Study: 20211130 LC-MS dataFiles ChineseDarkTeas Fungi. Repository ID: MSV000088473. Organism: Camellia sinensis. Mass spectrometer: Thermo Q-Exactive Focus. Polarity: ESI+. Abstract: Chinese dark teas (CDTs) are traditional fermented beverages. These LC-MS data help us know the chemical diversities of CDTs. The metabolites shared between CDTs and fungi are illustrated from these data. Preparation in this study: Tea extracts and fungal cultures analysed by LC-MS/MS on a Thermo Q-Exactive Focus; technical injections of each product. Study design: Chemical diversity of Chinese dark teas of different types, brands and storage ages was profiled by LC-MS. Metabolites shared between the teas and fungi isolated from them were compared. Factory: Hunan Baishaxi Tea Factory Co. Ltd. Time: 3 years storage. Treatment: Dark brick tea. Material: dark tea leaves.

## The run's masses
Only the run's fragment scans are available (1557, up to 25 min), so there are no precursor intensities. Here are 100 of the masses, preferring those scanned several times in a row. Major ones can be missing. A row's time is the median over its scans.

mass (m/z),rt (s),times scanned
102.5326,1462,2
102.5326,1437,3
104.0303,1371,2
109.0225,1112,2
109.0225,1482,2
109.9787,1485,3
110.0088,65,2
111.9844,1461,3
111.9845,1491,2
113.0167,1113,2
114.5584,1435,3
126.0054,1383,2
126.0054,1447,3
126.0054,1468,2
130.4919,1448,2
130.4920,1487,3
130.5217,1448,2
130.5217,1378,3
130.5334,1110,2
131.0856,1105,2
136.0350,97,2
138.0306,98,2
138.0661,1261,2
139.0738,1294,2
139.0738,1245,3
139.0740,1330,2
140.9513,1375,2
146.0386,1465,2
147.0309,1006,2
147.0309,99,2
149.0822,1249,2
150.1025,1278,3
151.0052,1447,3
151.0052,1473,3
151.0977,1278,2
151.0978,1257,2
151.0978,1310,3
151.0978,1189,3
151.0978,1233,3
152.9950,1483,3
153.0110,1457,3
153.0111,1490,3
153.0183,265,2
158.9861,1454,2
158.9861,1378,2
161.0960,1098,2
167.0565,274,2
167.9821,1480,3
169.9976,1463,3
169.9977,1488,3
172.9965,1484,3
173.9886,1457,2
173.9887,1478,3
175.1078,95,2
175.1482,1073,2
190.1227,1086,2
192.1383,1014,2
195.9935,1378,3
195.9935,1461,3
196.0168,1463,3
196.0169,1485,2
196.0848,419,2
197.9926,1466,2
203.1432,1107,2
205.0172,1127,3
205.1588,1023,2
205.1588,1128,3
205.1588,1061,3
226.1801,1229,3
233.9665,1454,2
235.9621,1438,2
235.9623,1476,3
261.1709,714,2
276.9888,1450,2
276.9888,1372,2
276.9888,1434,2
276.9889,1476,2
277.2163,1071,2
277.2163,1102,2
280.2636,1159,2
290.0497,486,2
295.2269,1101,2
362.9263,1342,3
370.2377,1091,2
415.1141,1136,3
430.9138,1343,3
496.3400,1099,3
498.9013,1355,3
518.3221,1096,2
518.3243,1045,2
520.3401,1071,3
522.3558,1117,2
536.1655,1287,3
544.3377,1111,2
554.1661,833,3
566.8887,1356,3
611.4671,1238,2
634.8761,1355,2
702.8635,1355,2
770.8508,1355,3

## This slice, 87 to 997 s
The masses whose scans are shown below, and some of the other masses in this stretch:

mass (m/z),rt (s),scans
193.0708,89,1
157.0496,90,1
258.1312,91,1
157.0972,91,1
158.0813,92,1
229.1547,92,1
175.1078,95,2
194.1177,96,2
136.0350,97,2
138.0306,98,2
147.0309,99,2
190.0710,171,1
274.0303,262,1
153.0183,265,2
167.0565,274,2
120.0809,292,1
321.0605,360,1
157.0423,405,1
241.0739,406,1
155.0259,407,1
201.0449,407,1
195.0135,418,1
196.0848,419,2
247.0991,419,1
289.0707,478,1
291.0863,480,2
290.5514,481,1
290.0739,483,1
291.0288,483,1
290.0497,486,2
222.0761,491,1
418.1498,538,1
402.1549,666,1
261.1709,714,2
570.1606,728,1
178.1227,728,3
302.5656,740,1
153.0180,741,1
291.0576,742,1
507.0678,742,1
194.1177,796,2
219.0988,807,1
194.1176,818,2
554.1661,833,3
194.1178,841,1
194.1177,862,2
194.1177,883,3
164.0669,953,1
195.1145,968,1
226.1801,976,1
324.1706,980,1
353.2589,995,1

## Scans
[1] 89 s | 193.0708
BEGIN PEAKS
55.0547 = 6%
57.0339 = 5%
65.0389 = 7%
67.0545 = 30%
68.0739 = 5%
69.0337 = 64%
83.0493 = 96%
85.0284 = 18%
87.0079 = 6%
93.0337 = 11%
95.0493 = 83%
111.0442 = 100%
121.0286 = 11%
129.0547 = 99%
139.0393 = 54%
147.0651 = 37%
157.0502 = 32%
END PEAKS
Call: Putatively Quinic acid (C7H12O6, [M+H]+): O=C(O)C1(O)CC(O)C(O)C(O)C1. Belongs to Organooxygen compounds.

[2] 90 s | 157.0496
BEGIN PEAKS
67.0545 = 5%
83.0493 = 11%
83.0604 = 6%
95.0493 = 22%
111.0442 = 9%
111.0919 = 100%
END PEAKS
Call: Elutes with scan 1, and the two masses fit one molecule, C7H12O6, as [M+H]+ there and [M+H-2H2O]+ here. So this ion is probably C7H9O4+.

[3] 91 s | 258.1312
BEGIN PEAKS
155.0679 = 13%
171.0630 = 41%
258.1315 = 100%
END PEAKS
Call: Ion formula C10H21NNaO5+; adduct and structure open. A better scan would help confirm this. (p = 0.91)

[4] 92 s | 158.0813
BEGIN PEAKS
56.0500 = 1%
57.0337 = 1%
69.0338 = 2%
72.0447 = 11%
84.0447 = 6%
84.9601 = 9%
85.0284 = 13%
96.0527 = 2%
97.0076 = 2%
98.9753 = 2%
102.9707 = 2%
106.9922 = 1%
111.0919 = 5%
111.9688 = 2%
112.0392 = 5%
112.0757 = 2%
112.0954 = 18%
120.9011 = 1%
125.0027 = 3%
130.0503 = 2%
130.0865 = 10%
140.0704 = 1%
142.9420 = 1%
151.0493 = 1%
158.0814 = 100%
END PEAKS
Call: Losses from the precursor: CO to 130.0865, C2H4 to 130.0503, CH2O2 to 112.0757, C2H6O to 112.0392. Ion formula C7H12NO3+; adduct and structure open. A better scan would help confirm this. (p = 0.97).
Possible structures for C7H11NO3 [M+H]+ (probability): 0.16 N-ethyl-5-oxooxolane-2-carboxamide, CCNC(=O)C1CCC(=O)O1; 0.84 none of these

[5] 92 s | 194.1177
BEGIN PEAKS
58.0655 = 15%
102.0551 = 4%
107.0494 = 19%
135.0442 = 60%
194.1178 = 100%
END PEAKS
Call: Losses from the precursor: C3H9N to 135.0442. [M]+ of C11H16NO2; a weak lead is (4-carboxyphenyl)methyl-trimethylazanium, C[N+](C)(C)Cc1ccc(C(=O)O)cc1 or something close to it. (p = 0.52).
Possible structures for C11H16NO2 [M]+ (probability): 0.34 (4-carboxyphenyl)methyl-trimethylazanium, C[N+](C)(C)Cc1ccc(C(=O)O)cc1; 0.06 (3-carboxyphenyl)methyl-trimethylazanium, C[N+](C)(C)Cc1cccc(C(=O)O)c1; 0.60 none of these

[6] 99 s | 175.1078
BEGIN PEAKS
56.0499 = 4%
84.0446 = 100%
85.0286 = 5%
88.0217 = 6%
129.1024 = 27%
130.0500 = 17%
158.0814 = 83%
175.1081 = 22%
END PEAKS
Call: Losses from the precursor: NH3 to 158.0814, C2H7N to 130.0500, CH2O2 to 129.1024, C3H9NO2 to 84.0446. [M+H]+ of C7H14N2O3, probably Theanine, CCNC(=O)CCC(N)C(=O)O. (p = 0.88). Likely class: Carboxylic acids and derivatives.
Possible structures for C7H14N2O3 [M+H]+ (probability): 0.88 Theanine, CCNC(=O)CCC(N)C(=O)O; 0.12 none of these

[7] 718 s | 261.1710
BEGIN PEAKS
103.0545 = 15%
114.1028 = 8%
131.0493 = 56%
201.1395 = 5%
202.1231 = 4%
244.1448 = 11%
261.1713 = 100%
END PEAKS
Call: Likely formula C14H20N4O ([M+H]+, ion C14H21N4O+). (p = 0.99). Likely class: Cinnamic acids and derivatives.
Possible structures for C14H20N4O [M+H]+ (probability): 0.23 N-[4-(diaminomethylideneamino)butyl]-3-phenylprop-2-enamide, N=C(N)NCCCCNC(=O)C=Cc1ccccc1 (in silico); 0.77 none of these

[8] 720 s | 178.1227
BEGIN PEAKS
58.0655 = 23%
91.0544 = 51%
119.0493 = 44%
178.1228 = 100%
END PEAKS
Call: Ion formula C11H16NO+; adduct and structure open. (p = 1.00). Likely class: Benzene and substituted derivatives.
Possible structures for C11H16NO [M]+ (probability): 0.34 (3-formylphenyl)methyl-trimethylazanium, C[N+](C)(C)Cc1cccc(C=O)c1; 0.27 (2-formylphenyl)methyl-trimethylazanium, C[N+](C)(C)Cc1ccccc1C=O; 0.16 trimethyl(phenacyl)azanium, C[N+](C)(C)CC(=O)c1ccccc1; 0.04 (4-formylphenyl)methyl-trimethylazanium, C[N+](C)(C)Cc1ccc(C=O)cc1; 0.19 none of these

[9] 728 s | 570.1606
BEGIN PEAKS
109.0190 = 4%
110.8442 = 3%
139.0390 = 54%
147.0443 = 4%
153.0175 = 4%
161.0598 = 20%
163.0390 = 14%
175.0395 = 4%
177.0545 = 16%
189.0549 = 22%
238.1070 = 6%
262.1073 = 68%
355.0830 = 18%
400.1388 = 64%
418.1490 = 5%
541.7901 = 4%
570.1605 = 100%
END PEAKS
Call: [M+H]+ of C28H27NO12: Purines V-VIII gallate, CCN1C(=O)CCC1c1c(O)cc(O)c2c1OC(c1cc(O)c(O)c(O)c1)C(OC(=O)c1cc(O)c(O)c(O)c1)C2, or an isomer much like it. (p = 0.94). Likely class: Flavonoids.
Possible structures for C28H27NO12 [M+H]+ (probability): 0.49 Purines V-VIII gallate, CCN1C(=O)CCC1c1c(O)cc(O)c2c1OC(c1cc(O)c(O)c(O)c1)C(OC(=O)c1cc(O)c(O)c(O)c1)C2; 0.03 CCN1C(=O)CCC1c1c(O)cc2c(c1O)CC(OC(=O)c1cc(O)c(O)c(O)c1)C(c1cc(O)c(O)c(O)c1)O2 (in silico); 0.48 none of these

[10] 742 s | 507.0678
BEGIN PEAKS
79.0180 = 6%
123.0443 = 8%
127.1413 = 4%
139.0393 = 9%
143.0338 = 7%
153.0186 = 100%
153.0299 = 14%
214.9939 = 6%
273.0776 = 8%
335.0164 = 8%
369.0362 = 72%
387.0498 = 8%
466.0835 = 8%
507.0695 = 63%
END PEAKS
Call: Fragments with one fitting formula: 153.0299 C6H5N2O3+, 143.0338 C6H7O4+, 139.0393 C7H7O3+, 123.0443 C7H7O2+, 79.0180 C5H3O+.

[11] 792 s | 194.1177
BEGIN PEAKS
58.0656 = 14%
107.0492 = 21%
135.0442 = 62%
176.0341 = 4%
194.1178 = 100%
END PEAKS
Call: Losses from the precursor: C3H9N to 135.0442. Likely formula C11H16NO2 ([M]+, ion C11H16NO2+). (p = 0.87).
Possible structures for C11H16NO2 [M]+ (probability): 0.52 (4-carboxyphenyl)methyl-trimethylazanium, C[N+](C)(C)Cc1ccc(C(=O)O)cc1; 0.06 (3-carboxyphenyl)methyl-trimethylazanium, C[N+](C)(C)Cc1cccc(C(=O)O)c1; 0.42 none of these

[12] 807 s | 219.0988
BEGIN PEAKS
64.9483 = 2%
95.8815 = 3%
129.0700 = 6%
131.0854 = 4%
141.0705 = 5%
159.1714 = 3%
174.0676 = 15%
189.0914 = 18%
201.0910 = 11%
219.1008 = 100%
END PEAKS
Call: Best ion formula, uncertain: C13H15O3+. (p = 0.77)

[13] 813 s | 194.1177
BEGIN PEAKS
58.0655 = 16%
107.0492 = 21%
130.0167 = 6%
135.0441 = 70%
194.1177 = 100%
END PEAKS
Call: Losses from the precursor: C3H9N to 135.0441. Likely formula C11H16NO2 ([M]+, ion C11H16NO2+). (p = 0.87).
Possible structures for C11H16NO2 [M]+ (probability): 0.52 (4-carboxyphenyl)methyl-trimethylazanium, C[N+](C)(C)Cc1ccc(C(=O)O)cc1; 0.06 (3-carboxyphenyl)methyl-trimethylazanium, C[N+](C)(C)Cc1cccc(C(=O)O)c1; 0.42 none of these

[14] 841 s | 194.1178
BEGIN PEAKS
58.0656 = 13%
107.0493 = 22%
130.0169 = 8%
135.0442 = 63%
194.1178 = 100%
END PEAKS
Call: Losses from the precursor: C3H9N to 135.0442. Likely formula C11H16NO2 ([M]+, ion C11H16NO2+). (p = 0.86).
Possible structures for C11H16NO2 [M]+ (probability): 0.51 (4-carboxyphenyl)methyl-trimethylazanium, C[N+](C)(C)Cc1ccc(C(=O)O)cc1; 0.06 (3-carboxyphenyl)methyl-trimethylazanium, C[N+](C)(C)Cc1cccc(C(=O)O)c1; 0.43 none of these

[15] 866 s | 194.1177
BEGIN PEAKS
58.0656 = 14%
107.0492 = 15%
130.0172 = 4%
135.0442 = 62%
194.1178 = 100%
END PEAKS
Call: Losses from the precursor: C3H9N to 135.0442. Likely formula C11H16NO2 ([M]+, ion C11H16NO2+). (p = 0.87).
Possible structures for C11H16NO2 [M]+ (probability): 0.52 (4-carboxyphenyl)methyl-trimethylazanium, C[N+](C)(C)Cc1ccc(C(=O)O)cc1; 0.06 (3-carboxyphenyl)methyl-trimethylazanium, C[N+](C)(C)Cc1cccc(C(=O)O)c1; 0.42 none of these

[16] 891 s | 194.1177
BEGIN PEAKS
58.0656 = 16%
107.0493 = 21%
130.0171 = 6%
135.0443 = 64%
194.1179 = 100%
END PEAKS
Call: Losses from the precursor: C3H9N to 135.0443. Likely formula C11H16NO2 ([M]+, ion C11H16NO2+). (p = 0.87).
Possible structures for C11H16NO2 [M]+ (probability): 0.52 (4-carboxyphenyl)methyl-trimethylazanium, C[N+](C)(C)Cc1ccc(C(=O)O)cc1; 0.06 (3-carboxyphenyl)methyl-trimethylazanium, C[N+](C)(C)Cc1cccc(C(=O)O)c1; 0.42 none of these

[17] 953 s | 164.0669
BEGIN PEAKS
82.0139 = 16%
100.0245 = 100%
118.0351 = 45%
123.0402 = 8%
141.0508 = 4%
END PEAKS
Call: Probably not a sample metabolite as such: magnesium adduct ion, MgC6H10N3O+. (p = 0.56)

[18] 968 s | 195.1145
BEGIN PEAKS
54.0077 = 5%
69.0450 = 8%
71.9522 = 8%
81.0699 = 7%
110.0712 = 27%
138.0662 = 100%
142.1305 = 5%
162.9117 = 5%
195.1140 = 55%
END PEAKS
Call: Fragments with one fitting formula: 81.0699 C6H9+, 69.0450 C3H5N2+.

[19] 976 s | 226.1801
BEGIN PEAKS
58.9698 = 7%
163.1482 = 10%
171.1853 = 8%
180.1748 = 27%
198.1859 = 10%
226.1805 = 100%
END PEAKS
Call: Losses from the precursor: CO to 198.1859, CH2O2 to 180.1748. Likely formula C13H23NO2 ([M+H]+, ion C13H24NO2+). (p = 0.80) Likely class: Carboxylic acids and derivatives.

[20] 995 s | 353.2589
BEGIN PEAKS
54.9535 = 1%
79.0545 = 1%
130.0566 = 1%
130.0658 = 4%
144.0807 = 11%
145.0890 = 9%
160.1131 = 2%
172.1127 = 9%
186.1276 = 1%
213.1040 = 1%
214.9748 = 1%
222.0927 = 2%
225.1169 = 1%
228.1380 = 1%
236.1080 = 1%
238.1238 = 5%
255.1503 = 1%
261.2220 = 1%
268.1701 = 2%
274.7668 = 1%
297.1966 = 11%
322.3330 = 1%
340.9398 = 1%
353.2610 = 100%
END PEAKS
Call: Losses from the precursor: C4H8 to 297.1966. Best ion formula, uncertain: C23H33N2O+. (p = 0.86)

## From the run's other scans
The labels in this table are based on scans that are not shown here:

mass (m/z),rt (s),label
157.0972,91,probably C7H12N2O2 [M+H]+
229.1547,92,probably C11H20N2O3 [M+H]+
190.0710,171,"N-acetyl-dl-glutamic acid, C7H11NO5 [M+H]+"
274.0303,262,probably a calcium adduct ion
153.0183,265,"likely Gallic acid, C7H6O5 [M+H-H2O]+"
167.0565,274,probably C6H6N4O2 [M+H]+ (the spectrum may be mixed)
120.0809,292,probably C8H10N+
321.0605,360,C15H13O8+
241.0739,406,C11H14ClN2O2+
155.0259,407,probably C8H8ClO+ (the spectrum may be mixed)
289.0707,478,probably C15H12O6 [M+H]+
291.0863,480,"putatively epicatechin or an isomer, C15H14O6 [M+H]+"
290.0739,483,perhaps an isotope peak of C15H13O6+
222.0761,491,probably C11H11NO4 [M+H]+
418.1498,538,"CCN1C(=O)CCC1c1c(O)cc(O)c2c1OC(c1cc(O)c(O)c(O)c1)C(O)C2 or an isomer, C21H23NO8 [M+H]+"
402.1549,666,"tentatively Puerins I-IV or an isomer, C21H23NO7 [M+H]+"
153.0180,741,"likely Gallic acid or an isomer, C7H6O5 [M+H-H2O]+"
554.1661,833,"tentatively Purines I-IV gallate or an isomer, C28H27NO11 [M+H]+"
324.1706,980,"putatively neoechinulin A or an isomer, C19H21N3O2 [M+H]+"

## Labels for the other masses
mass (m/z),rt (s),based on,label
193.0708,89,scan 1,"putatively Quinic acid, C7H12O6 [M+H]+"
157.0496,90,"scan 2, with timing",probably [M+H-2H2O]+ of the molecule that gives 193.0708 (putatively Quinic acid)
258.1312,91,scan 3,probably C10H21NNaO5+
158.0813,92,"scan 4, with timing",probably [M+H-NH3]+ of the molecule that gives 175.1078 (likely Theanine)
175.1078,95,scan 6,"likely Theanine, C7H14N2O3 [M+H]+"
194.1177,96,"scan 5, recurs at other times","tentatively (4-carboxyphenyl)methyl-trimethylazanium or an isomer, C11H16NO2 [M]+, usually a lab contaminant (perhaps background, or a peak's tail)"
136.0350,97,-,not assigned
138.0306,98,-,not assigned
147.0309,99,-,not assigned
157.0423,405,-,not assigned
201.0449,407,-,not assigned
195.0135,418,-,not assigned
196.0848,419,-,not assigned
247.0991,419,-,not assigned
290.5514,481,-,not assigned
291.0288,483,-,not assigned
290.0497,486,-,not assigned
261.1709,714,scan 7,probably C14H20N4O [M+H]+
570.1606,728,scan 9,"Purines V-VIII gallate or an isomer, C28H27NO12 [M+H]+"
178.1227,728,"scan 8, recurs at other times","C11H16NO+ (perhaps background, or a peak's tail)"
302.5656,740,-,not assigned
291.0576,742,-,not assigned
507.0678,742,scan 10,not assigned
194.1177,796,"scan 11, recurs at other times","probably C11H16NO2 [M]+ (perhaps background, or a peak's tail)"
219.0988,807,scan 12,tentatively C13H15O3+
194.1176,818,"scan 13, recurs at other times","probably C11H16NO2 [M]+ (perhaps background, or a peak's tail)"
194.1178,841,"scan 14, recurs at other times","probably C11H16NO2 [M]+ (perhaps background, or a peak's tail)"
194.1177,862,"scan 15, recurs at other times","probably C11H16NO2 [M]+ (perhaps background, or a peak's tail)"
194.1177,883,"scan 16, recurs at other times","probably C11H16NO2 [M]+ (perhaps background, or a peak's tail)"
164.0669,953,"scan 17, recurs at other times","probably a magnesium adduct ion (perhaps background, or a peak's tail)"
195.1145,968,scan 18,not assigned
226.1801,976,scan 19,probably C13H23NO2 [M+H]+
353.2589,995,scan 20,tentatively C23H33N2O+

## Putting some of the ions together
- At 89 s, 2 masses probably come from one molecule, putatively Quinic acid (C7H12O6): 193.0708 [M+H]+ and 157.0496 [M+H-2H2O]+.
- At 95 s, 2 masses probably come from one molecule, likely Theanine (C7H14N2O3): 175.1078 [M+H]+ and 158.0813 [M+H-NH3]+.